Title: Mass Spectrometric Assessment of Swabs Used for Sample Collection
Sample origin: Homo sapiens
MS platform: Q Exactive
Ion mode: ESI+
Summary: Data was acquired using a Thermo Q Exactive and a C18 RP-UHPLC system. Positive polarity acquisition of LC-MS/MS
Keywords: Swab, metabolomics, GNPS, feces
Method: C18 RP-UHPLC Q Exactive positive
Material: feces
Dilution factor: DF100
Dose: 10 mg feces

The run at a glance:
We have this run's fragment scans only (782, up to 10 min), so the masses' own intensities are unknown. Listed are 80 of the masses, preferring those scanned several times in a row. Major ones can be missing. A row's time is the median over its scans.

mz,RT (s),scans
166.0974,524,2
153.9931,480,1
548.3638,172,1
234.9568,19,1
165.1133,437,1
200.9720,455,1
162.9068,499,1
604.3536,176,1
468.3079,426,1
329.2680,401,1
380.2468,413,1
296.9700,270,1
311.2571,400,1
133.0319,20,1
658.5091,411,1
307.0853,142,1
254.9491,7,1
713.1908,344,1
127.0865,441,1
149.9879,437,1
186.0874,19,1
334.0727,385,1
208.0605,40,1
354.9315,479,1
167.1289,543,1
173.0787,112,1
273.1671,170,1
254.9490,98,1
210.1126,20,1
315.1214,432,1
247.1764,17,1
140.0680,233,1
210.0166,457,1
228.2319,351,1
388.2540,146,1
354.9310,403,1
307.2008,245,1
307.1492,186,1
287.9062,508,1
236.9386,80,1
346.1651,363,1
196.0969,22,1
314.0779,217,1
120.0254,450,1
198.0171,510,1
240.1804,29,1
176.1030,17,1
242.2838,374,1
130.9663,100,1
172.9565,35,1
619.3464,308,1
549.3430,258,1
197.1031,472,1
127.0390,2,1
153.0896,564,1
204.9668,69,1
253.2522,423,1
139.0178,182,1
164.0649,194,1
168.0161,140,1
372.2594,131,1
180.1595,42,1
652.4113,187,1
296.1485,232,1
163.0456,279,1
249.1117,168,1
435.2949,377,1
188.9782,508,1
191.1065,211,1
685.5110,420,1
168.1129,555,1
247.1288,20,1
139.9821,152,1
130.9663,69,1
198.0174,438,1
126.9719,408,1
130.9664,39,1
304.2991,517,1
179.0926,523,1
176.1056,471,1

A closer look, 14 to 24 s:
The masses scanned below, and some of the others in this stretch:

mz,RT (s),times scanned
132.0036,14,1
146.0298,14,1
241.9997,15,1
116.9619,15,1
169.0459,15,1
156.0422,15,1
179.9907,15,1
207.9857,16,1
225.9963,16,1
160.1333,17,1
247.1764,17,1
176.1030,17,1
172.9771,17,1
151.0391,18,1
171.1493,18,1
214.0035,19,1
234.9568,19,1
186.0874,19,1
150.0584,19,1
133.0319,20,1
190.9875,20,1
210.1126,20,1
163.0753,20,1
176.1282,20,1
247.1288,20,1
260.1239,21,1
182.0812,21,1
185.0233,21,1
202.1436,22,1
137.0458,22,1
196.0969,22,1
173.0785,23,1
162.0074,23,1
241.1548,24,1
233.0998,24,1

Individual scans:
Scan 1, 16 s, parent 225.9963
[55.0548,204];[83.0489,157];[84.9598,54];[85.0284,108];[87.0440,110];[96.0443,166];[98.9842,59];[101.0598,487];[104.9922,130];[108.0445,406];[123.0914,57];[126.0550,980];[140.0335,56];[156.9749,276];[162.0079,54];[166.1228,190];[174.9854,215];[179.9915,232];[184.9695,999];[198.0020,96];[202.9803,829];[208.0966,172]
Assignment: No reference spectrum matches. No formula scored well. Losses from the precursor: CH2O2 to 179.9915.

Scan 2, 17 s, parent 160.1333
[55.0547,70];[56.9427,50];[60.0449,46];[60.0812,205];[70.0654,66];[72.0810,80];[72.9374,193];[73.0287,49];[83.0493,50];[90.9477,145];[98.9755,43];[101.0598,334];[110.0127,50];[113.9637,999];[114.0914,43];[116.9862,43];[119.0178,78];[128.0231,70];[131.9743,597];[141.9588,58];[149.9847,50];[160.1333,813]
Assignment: The ion is C8H18NO2+. Much of the strong signal is not assigned to this ion.

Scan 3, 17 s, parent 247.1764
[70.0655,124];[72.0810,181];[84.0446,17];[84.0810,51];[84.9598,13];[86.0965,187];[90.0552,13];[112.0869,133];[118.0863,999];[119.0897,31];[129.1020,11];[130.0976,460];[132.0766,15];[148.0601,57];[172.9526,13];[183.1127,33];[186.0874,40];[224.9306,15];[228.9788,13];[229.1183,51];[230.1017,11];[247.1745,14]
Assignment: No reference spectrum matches. Formula candidates: C10H23N4O3+, score 0.32. Fragments with one fitting formula: 130.0976 C5H12N3O+, 118.0863 C5H12NO2+, 112.0869 C5H10N3+, 86.0965 C5H12N+, 84.0810 C5H10N+, 72.0810 C4H10N+, 70.0655 C4H8N+.

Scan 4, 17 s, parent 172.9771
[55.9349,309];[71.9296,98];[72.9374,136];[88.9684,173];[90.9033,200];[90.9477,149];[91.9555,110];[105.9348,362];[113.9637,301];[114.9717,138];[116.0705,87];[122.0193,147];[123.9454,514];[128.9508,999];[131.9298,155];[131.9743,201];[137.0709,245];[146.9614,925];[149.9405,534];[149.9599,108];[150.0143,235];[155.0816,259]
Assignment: Likely inorganic or metal-containing ion. Estimated probability 0.80.

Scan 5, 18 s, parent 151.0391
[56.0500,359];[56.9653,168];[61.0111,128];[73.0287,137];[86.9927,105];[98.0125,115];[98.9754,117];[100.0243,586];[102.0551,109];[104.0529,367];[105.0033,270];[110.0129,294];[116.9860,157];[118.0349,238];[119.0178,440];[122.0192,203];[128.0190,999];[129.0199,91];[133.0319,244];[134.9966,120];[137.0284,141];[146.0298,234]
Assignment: Ion formula probably C8H7O3+. Possibly formed in the source. Much of the strong signal is not assigned to this ion.

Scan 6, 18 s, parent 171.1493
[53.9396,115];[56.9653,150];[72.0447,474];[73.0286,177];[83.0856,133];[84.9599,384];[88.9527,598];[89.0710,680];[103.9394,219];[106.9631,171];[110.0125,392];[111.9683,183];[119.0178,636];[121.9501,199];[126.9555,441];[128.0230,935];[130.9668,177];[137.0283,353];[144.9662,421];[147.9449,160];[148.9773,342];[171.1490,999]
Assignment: Ion formula probably C9H19N2O+. This scan alone may not settle the call. Much of the strong signal is not assigned to this ion.

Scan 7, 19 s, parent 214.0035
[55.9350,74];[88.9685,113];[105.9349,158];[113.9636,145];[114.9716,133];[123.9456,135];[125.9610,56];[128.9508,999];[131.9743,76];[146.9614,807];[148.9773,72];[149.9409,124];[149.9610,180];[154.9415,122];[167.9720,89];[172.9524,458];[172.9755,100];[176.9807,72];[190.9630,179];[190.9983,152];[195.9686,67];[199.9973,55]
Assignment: Likely inorganic or metal-containing ion. Estimated probability 0.80.

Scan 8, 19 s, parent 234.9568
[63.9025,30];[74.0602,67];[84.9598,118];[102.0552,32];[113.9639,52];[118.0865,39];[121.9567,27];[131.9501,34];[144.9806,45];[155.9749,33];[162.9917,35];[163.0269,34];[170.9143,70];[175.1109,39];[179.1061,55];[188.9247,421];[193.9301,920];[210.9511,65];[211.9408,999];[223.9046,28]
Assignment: Likely inorganic or metal-containing ion. Estimated probability 0.80.

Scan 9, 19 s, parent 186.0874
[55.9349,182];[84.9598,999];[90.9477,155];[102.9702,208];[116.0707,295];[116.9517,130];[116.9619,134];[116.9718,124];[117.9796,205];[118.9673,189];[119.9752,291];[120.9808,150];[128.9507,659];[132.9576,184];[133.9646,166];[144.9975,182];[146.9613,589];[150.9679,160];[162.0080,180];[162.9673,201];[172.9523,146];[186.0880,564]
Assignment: Ion formula probably C7H12N3O3+. This scan alone may not settle the call. Much of the strong signal is not assigned to this ion.

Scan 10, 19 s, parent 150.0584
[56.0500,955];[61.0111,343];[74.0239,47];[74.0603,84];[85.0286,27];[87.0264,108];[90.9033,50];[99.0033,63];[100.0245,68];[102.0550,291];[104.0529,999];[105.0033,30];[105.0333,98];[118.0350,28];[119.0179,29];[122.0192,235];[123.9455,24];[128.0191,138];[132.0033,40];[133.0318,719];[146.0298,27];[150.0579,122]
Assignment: Neutral formula C5H11NO2S ([M+H]+); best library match Methionine, SMILES CSCCC(N)C(=O)O. Compound class: Organic acids and derivatives / Carboxylic acids and derivatives.
Assigned peaks: 56.0500 C3H6N+ (loss of C2H6O2S); 61.0111 C2H5S+ (loss of C3H7NO2); 74.0239 C2H4NO2+ (loss of C3H8S); 74.0603 C3H8NO+ (loss of C2H4OS); 85.0286 C4H5O2+; 87.0264 C4H7S+ (loss of CH5NO2); 102.0550 C4H8NO2+ (loss of CH4S); 104.0529 C4H10NS+ (loss of CH2O2); 133.0318 C5H9O2S+ (loss of NH3); 150.0579 precursor

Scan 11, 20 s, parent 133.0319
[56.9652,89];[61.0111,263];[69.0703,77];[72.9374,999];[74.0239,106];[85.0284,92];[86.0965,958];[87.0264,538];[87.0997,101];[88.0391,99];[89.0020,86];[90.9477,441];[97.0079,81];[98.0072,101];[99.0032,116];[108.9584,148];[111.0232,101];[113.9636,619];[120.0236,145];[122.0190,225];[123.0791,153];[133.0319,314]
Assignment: Appears at about the same time as scan 10, and the two masses fit one molecule, C5H11NO2S, as [M+H]+ there and [M+H-NH3]+ here. Without that clue: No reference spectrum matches. No formula scored well. Losses from the precursor: CH2O2 to 87.0264. Fragments with one fitting formula: 85.0284 C4H5O2+, 69.0703 C5H9+.

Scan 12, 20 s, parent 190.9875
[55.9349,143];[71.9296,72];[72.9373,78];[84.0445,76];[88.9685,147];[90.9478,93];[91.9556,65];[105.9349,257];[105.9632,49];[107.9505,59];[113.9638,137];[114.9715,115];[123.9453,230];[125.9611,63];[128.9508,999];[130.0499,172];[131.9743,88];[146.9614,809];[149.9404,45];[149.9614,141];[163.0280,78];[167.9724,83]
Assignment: Likely inorganic or metal-containing ion. Estimated probability 0.80.

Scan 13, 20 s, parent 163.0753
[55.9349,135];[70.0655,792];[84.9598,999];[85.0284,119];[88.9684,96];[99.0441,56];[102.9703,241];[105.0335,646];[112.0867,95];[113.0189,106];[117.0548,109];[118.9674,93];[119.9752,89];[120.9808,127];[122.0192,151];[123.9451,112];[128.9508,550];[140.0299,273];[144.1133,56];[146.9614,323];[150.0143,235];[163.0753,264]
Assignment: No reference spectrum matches. No formula scored well. Losses from the precursor: C6H6 to 85.0284. Fragments with one fitting formula: 112.0867 C5H10N3+, 85.0284 C4H5O2+, 70.0655 C4H8N+.

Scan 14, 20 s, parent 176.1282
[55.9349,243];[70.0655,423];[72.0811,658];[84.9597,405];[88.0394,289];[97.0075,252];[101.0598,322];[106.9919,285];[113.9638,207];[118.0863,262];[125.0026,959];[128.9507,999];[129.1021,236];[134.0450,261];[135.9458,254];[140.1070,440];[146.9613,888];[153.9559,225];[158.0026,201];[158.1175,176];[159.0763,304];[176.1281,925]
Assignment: C8H18NO3+; most likely C8H17NO3 as [M+H]+. No structure assigned. Much of the strong signal is not assigned to this ion.

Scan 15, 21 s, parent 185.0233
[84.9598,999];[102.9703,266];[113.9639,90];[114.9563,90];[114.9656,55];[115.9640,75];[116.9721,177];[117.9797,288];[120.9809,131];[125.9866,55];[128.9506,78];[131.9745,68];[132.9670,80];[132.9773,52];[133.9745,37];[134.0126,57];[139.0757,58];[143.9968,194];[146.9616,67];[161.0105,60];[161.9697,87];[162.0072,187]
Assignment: Likely inorganic or metal-containing ion. Estimated probability 0.80.

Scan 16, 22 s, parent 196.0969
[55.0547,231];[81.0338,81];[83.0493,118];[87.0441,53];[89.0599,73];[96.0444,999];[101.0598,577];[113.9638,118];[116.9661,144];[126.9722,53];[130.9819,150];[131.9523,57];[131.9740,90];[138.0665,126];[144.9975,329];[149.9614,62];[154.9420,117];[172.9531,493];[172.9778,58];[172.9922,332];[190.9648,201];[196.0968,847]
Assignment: The ion is C10H14NO3+.

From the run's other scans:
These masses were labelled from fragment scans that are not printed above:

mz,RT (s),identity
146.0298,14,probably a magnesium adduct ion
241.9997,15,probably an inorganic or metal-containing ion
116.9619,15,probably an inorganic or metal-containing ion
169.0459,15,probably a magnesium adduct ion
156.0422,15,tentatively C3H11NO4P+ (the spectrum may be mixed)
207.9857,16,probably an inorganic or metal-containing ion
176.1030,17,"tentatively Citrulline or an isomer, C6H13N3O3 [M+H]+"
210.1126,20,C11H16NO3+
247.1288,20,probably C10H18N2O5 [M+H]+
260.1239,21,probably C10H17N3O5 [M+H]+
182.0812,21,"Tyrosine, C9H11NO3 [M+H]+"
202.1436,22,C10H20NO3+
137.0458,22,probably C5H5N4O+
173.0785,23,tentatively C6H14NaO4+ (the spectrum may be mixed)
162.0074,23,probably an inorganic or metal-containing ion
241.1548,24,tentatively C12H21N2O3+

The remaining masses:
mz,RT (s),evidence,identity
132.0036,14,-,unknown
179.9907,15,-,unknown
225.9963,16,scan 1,unknown
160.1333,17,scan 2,probably C8H18NO2+ (the spectrum may be mixed)
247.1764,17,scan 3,unknown
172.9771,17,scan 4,probably an inorganic or metal-containing ion
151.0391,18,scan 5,tentatively C8H7O3+ (the spectrum may be mixed)
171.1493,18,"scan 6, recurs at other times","tentatively C9H19N2O+ (the spectrum may be mixed) (perhaps background, or a peak's tail)"
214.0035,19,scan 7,probably an inorganic or metal-containing ion
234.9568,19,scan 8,probably an inorganic or metal-containing ion
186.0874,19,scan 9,tentatively C7H12N3O3+ (the spectrum may be mixed)
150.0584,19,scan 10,"putatively Methionine, C5H11NO2S [M+H]+"
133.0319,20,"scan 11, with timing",probably [M+H-NH3]+ of the molecule that gives 150.0584 (putatively Methionine)
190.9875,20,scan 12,probably an inorganic or metal-containing ion
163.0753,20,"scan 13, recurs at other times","unknown (perhaps background, or a peak's tail)"
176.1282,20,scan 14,probably C8H17NO3 [M+H]+ (the spectrum may be mixed)
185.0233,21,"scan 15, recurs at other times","probably an inorganic or metal-containing ion (perhaps background, or a peak's tail)"
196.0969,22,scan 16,probably C10H14NO3+
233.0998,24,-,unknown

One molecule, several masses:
- At 19 s, 2 masses probably come from one molecule, putatively Methionine (C5H11NO2S): 150.0584 [M+H]+ and 133.0319 [M+H-NH3]+.